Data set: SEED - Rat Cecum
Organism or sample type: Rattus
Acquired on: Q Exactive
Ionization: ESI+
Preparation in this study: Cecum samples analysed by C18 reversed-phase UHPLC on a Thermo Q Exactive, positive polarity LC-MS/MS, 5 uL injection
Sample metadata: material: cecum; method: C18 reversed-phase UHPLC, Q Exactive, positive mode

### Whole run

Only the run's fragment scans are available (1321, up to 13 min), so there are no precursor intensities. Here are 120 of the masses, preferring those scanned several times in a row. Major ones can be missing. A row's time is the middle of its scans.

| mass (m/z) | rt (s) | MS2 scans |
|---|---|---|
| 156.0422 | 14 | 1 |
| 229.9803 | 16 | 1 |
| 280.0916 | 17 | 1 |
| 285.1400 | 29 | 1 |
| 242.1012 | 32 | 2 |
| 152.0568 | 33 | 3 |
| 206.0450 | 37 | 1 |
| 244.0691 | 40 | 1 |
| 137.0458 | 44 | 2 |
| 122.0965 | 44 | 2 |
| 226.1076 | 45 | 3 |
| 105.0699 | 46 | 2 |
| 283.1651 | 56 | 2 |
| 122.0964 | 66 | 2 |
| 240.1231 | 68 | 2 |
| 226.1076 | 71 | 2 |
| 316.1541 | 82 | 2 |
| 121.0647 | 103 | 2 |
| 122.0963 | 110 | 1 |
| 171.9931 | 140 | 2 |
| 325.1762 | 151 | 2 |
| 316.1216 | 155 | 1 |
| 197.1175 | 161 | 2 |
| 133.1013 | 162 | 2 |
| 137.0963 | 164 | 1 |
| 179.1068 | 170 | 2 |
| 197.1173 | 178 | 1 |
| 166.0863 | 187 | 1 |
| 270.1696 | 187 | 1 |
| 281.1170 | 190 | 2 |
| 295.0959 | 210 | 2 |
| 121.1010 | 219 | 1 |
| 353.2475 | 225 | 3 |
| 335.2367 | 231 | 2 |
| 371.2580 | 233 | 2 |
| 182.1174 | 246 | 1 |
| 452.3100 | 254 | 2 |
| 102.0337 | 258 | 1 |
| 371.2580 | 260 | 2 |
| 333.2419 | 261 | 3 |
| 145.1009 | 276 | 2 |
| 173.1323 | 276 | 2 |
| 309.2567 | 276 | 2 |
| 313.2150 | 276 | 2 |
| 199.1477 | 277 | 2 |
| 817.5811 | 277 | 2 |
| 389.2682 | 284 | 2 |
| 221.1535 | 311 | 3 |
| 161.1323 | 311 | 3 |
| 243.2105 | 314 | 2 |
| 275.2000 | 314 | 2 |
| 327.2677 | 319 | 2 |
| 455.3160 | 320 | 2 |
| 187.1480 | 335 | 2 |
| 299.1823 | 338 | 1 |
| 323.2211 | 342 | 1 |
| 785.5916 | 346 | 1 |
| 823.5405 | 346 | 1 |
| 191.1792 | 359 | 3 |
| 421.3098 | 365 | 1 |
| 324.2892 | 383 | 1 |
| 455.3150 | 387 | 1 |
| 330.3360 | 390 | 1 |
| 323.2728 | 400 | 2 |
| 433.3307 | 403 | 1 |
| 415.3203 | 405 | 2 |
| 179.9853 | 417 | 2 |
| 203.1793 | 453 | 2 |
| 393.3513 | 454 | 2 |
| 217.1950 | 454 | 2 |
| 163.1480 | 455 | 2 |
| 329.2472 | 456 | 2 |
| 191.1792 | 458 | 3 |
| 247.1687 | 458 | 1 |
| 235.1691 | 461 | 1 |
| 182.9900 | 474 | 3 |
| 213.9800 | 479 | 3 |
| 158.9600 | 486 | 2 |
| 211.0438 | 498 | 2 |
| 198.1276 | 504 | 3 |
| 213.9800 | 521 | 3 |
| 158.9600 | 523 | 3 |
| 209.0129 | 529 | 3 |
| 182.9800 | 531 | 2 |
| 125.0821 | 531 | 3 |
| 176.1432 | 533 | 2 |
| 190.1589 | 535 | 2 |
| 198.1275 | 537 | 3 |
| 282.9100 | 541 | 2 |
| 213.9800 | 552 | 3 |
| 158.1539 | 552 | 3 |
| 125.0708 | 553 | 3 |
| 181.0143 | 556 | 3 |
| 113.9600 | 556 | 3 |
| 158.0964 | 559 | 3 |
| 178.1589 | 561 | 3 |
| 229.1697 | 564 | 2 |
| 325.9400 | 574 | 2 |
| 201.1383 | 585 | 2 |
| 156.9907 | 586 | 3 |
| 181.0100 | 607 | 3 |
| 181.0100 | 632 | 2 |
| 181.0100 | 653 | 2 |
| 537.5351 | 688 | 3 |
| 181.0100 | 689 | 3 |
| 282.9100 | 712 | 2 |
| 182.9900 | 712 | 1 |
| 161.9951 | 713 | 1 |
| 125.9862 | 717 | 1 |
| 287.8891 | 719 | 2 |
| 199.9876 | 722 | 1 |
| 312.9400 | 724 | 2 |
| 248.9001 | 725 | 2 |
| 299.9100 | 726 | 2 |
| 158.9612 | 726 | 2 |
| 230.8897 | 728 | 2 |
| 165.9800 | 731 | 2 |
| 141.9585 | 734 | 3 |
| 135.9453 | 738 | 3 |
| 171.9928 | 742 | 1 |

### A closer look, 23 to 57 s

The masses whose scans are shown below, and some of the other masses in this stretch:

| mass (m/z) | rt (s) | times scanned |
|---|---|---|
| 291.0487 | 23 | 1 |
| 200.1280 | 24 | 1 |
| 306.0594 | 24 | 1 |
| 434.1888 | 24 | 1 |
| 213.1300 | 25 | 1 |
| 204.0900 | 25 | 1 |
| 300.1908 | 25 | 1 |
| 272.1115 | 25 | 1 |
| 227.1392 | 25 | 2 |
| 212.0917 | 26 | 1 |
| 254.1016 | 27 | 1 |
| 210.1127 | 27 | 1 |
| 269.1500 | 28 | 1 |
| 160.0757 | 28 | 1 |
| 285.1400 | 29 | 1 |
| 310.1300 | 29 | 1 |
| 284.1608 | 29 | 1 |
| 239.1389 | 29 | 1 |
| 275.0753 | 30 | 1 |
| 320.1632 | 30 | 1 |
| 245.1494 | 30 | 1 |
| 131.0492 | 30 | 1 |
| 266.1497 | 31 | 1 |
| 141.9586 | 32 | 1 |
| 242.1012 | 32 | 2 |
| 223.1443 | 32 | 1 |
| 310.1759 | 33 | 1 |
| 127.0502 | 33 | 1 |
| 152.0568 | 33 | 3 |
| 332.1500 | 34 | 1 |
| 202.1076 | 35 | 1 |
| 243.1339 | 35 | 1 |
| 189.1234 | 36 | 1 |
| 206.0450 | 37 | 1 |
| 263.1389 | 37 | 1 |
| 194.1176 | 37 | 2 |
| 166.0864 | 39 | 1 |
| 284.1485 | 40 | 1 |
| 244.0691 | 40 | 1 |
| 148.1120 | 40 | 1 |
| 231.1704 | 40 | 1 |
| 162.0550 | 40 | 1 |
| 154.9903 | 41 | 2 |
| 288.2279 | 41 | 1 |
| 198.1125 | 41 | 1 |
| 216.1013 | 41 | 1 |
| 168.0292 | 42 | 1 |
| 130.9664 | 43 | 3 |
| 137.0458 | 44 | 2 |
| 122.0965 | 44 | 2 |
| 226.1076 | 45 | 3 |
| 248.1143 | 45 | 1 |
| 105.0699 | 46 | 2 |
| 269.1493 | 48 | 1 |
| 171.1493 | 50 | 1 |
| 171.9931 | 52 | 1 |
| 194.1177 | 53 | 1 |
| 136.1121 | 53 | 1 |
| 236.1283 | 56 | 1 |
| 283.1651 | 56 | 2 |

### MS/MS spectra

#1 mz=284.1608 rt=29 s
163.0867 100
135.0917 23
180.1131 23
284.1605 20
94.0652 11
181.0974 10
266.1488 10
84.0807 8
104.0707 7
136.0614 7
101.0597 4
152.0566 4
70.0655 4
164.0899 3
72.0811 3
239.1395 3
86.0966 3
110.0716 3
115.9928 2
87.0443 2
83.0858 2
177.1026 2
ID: Ion formula C13H22N3O4+; adduct and structure open.
Peak assignments: 284.1605 C13H22N3O4+ (precursor); 266.1488 C13H20N3O3+; 181.0974 C9H13N2O2+; 180.1131 C9H14N3O+; 163.0867 C9H11N2O+; 135.0917 C8H11N2+; 104.0707 C4H10NO2+; 101.0597 C5H9O2+; 94.0652 C6H8N+; 84.0807 C5H10N+

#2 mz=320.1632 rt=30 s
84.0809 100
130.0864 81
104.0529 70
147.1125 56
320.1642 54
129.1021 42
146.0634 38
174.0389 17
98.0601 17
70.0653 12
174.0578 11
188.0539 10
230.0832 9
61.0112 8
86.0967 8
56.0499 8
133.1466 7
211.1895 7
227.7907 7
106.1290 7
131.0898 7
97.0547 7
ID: C13H26N3O4S+; most likely C13H25N3O4S as [M+H]+. No structure assigned.
Candidates for C13H25N3O4S [M+H]+, with the chance of each: CSCCC(NC(C)=O)C(=O)NC(CCCCN)C(=O)O (in silico) (22%); none of these (78%)
Peak assignments: 320.1642 C13H26N3O4S+ (precursor); 174.0578 C7H12NO2S+; 147.1125 C6H15N2O2+; 146.0634 C6H12NOS+; 130.0864 C6H12NO2+; 129.1021 C6H13N2O+; 104.0529 C4H10NS+; 98.0601 C5H8NO+; 86.0967 C5H12N+; 84.0809 C5H10N+; 70.0653 C4H8N+; 61.0112 C2H5S+; 56.0499 C3H6N+

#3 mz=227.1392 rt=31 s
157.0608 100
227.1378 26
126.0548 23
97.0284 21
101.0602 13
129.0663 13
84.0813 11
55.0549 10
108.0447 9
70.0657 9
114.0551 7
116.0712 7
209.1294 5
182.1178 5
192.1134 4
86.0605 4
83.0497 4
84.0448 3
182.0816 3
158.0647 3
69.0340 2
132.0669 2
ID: Likely pentobarbital, CCCC(C)C1(CC)C(=O)NC(=O)NC1=O (C11H18N2O3, [M+H]+).
Candidates for C11H18N2O3 [M+H]+, with the chance of each: pentobarbital, CCCC(C)C1(CC)C(=O)NC(=O)NC1=O (87%); none of these (13%)
Peak assignments: 227.1378 C11H19N2O3+ (precursor); 182.1178 C10H16NO2+; 157.0608 C6H9N2O3+ from *C1(CC)C(=O)NC(=O)NC1=O; 129.0663 C5H9N2O2+; 126.0548 C6H8NO2+; 116.0712 C5H10NO2+; 114.0551 C5H8NO2+; 108.0447 C6H6NO+; 101.0602 C5H9O2+; 97.0284 C5H5O2+; 84.0813 C5H10N+; 70.0657 C4H8N+; 55.0549 C4H7+

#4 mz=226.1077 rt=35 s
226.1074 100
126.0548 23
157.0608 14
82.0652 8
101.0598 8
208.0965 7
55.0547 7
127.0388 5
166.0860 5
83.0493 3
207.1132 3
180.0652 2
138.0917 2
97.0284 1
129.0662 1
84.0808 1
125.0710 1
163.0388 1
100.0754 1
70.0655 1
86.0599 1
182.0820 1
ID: Best ion formula, uncertain: C11H16NO4+.
Candidates for C11H15NO4 [M+H]+, with the chance of each: 5-(3-hydroxy-2-methyl-4-oxo-1-pyridinyl)pentanoic acid, Cc1c(O)c(=O)ccn1CCCCC(=O)O (35%); none of these (65%)
Peak assignments: 226.1074 C11H16NO4+ (precursor); 208.0965 C11H14NO3+; 180.0652 C9H10NO3+; 166.0860 C9H12NO2+; 138.0917 C8H12NO+; 127.0388 C6H7O3+; 126.0548 C6H8NO2+; 101.0598 C5H9O2+; 97.0284 C5H5O2+; 83.0493 C5H7O+; 82.0652 C5H8N+; 55.0547 C4H7+

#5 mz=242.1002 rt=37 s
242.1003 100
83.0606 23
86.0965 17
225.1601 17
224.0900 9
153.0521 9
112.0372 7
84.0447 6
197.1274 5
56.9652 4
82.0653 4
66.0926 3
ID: Ion formula C9H17NNaO5+; adduct and structure open.
Peak assignments: 242.1003 C9H17NNaO5+ (precursor); 224.0900 C9H15NNaO4+; 153.0521 C6H10NaO3+; 112.0372 C3H7NNaO2+; 86.0965 C5H12N+; 84.0447 C4H6NO+; 82.0653 C5H8N+

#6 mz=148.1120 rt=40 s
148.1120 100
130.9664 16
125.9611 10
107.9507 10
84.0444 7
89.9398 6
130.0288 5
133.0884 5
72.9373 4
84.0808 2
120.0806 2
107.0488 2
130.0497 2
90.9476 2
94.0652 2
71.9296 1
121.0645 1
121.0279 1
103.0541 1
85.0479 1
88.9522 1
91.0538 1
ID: Best ion formula, uncertain: C10H14N+. This ion alone may not settle the call.

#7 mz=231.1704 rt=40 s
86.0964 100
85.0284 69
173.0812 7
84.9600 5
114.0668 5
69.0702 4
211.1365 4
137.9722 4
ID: C11H23N2O3+; most likely C11H22N2O3 as [M+H]+. No structure assigned.
Candidates for C11H22N2O3 [M+H]+, with the chance of each: H-Ile-Val-OH, CCC(C)C(N)C(=O)NC(C(=O)O)C(C)C (11%); Leucylvaline, CC(C)CC(N)C(=O)NC(C(=O)O)C(C)C (5%); none of these (84%)
Peak assignments: 86.0964 C5H12N+; 85.0284 C4H5O2+; 69.0702 C5H9+

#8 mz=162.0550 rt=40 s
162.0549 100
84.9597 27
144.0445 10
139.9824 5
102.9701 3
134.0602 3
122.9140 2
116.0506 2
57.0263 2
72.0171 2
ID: Best ion formula, uncertain: C9H8NO2+.

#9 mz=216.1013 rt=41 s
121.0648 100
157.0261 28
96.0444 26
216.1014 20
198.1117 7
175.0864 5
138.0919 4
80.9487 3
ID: C13H14NO2+; most likely C13H13NO2 as [M+H]+. No structure assigned.
Peak assignments: 216.1014 C13H14NO2+ (precursor); 121.0648 C8H9O+; 96.0444 C5H6NO+

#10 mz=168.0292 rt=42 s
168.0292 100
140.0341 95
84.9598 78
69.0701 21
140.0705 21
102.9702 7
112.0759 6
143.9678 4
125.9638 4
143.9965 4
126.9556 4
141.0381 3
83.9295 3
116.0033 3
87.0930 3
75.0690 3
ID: Ion formula C7H6NO4+; adduct and structure open. A better scan would help confirm this.

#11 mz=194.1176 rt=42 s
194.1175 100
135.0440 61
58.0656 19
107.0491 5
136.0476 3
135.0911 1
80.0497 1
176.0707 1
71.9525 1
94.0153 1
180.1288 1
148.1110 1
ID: [M]+ of C11H16NO2; best candidate, uncertain: (4-carboxyphenyl)methyl-trimethylazanium, C[N+](C)(C)Cc1ccc(C(=O)O)cc1.
Candidates for C11H16NO2 [M]+, with the chance of each: (4-carboxyphenyl)methyl-trimethylazanium, C[N+](C)(C)Cc1ccc(C(=O)O)cc1 (58%); (3-carboxyphenyl)methyl-trimethylazanium, C[N+](C)(C)Cc1cccc(C(=O)O)c1 (6%); none of these (36%)
Peak assignments: 194.1175 C11H16NO2+ (precursor); 135.0440 C8H7O2+; 107.0491 C7H7O+; 58.0656 C3H8N+

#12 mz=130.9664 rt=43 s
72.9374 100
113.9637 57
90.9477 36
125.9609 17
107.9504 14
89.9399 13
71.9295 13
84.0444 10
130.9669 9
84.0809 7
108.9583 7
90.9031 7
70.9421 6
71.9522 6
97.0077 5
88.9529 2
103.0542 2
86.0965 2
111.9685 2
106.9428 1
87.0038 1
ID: Likely inorganic or metal-containing ion.

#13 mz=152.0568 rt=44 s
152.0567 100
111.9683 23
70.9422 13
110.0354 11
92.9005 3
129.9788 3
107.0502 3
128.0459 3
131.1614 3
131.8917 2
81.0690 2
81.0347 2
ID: Ion formula C5H6N5O+; adduct and structure open.

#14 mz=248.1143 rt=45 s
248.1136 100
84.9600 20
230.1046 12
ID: Best ion formula, uncertain: C11H14N5O2+. A better scan would help confirm this.

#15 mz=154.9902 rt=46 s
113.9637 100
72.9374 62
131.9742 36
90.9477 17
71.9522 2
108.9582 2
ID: Likely inorganic or metal-containing ion.

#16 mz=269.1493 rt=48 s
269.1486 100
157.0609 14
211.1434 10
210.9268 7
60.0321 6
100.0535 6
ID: Best ion formula, uncertain: C13H21N2O4+. A better scan would help confirm this.
Candidates for C13H21N2O4 [M]+, with the chance of each: O=C(O)CCCCn1cc[n+](CCCCC(=O)O)c1 (in silico) (10%); none of these (90%)
Peak assignments: 269.1486 C13H21N2O4+ (precursor); 211.1434 C11H19N2O2+; 157.0609 C6H9N2O3+

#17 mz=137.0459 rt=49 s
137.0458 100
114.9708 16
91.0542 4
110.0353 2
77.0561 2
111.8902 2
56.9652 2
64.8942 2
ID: Ion formula C5H5N4O+; adduct and structure open. A better scan would help confirm this.

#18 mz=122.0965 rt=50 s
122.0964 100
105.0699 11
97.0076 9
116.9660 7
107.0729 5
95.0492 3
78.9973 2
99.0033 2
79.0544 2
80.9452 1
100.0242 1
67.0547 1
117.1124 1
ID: Ion formula C8H12N+; adduct and structure open.

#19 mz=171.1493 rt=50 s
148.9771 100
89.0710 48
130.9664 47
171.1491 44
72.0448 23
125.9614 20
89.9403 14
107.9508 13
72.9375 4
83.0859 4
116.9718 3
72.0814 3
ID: Best ion formula, uncertain: C9H19N2O+. Some main peaks are unassigned, so the spectrum may be mixed.

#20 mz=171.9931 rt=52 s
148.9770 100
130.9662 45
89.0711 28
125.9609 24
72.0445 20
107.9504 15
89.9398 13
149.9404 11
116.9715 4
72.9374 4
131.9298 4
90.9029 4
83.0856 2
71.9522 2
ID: Likely inorganic or metal-containing ion.

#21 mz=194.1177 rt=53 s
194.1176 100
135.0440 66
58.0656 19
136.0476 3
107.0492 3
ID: [M]+ of C11H16NO2; best candidate, uncertain: (4-carboxyphenyl)methyl-trimethylazanium, C[N+](C)(C)Cc1ccc(C(=O)O)cc1.
Candidates for C11H16NO2 [M]+, with the chance of each: (4-carboxyphenyl)methyl-trimethylazanium, C[N+](C)(C)Cc1ccc(C(=O)O)cc1 (58%); (3-carboxyphenyl)methyl-trimethylazanium, C[N+](C)(C)Cc1cccc(C(=O)O)c1 (6%); none of these (36%)
Peak assignments: 194.1176 C11H16NO2+ (precursor); 135.0440 C8H7O2+; 107.0492 C7H7O+; 58.0656 C3H8N+

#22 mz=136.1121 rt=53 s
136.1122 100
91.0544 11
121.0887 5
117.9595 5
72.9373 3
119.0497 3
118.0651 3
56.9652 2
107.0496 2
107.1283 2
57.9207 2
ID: Ion formula C9H14N+; adduct and structure open. A better scan would help confirm this.

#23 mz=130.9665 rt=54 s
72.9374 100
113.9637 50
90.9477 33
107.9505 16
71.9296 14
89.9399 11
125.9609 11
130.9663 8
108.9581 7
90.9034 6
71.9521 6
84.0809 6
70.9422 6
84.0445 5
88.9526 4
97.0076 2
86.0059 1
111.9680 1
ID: Likely inorganic or metal-containing ion.

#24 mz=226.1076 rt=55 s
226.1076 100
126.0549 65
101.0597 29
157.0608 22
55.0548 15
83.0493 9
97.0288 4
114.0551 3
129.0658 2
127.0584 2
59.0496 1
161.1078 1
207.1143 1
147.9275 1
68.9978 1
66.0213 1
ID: Best ion formula, uncertain: C11H16NO4+.
Candidates for C11H15NO4 [M+H]+, with the chance of each: 5-(3-hydroxy-2-methyl-4-oxo-1-pyridinyl)pentanoic acid, Cc1c(O)c(=O)ccn1CCCCC(=O)O (35%); none of these (65%)
Peak assignments: 226.1076 C11H16NO4+ (precursor); 126.0549 C6H8NO2+; 114.0551 C5H8NO2+; 101.0597 C5H9O2+; 97.0288 C5H5O2+; 83.0493 C5H7O+; 55.0548 C4H7+

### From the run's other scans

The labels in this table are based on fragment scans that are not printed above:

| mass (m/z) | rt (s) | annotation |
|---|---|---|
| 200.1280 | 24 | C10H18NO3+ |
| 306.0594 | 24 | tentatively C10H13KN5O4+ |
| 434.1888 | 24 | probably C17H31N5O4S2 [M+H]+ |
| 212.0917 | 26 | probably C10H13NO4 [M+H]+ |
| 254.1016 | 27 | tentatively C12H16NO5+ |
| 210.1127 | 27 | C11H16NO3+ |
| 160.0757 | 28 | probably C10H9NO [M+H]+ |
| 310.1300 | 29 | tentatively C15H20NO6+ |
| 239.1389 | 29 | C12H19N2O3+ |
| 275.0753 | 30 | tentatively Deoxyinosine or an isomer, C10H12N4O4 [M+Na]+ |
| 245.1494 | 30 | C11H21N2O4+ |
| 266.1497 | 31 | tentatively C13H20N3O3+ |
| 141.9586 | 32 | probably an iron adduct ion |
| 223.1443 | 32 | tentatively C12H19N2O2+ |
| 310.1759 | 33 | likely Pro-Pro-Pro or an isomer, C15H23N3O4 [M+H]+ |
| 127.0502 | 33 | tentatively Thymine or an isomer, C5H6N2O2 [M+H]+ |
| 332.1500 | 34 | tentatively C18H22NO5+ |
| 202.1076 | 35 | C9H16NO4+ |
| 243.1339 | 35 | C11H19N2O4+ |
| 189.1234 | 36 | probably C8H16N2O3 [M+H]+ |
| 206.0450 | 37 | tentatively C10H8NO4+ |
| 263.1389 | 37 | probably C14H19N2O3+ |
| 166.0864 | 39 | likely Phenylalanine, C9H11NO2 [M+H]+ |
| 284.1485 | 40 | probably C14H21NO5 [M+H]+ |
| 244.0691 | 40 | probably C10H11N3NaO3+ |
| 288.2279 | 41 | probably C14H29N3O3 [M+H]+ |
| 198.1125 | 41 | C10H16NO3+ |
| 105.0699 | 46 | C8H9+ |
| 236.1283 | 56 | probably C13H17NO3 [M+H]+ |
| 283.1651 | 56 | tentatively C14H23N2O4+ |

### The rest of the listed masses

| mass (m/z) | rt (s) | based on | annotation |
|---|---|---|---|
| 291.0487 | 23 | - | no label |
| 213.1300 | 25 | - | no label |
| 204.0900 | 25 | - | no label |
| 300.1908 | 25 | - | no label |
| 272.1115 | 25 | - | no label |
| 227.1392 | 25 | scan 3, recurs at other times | likely pentobarbital, C11H18N2O3 [M+H]+ (perhaps background, or a peak's tail) |
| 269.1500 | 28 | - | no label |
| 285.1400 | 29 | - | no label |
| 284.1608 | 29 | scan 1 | C13H22N3O4+ |
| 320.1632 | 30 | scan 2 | probably C13H25N3O4S [M+H]+ |
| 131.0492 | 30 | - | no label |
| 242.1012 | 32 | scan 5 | C9H17NNaO5+ |
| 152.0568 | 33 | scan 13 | probably C5H6N5O+ |
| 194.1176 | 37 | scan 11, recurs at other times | tentatively (4-carboxyphenyl)methyl-trimethylazanium, C11H16NO2 [M]+, usually a lab contaminant (perhaps background, or a peak's tail) |
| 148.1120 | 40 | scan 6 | tentatively C10H14N+ |
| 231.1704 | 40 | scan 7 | probably C11H22N2O3 [M+H]+ |
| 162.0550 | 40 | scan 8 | tentatively C9H8NO2+ |
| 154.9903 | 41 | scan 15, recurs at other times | probably an inorganic or metal-containing ion (perhaps background, or a peak's tail) |
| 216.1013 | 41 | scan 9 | probably C13H13NO2 [M+H]+ |
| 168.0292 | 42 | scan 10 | probably C7H6NO4+ |
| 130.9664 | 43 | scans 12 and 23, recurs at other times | probably an inorganic or metal-containing ion (perhaps background, or a peak's tail) |
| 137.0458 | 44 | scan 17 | probably C5H5N4O+ |
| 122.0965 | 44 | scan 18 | probably C8H12N+ |
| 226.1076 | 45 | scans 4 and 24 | tentatively C11H16NO4+ |
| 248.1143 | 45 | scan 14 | tentatively C11H14N5O2+ |
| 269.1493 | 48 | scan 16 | tentatively C13H21N2O4+ |
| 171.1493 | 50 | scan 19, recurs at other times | tentatively C9H19N2O+ (the spectrum may be mixed) (perhaps background, or a peak's tail) |
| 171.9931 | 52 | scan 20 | probably an inorganic or metal-containing ion |
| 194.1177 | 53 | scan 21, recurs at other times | tentatively (4-carboxyphenyl)methyl-trimethylazanium, C11H16NO2 [M]+, usually a lab contaminant (perhaps background, or a peak's tail) |
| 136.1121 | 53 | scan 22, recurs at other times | probably C9H14N+ (perhaps background, or a peak's tail) |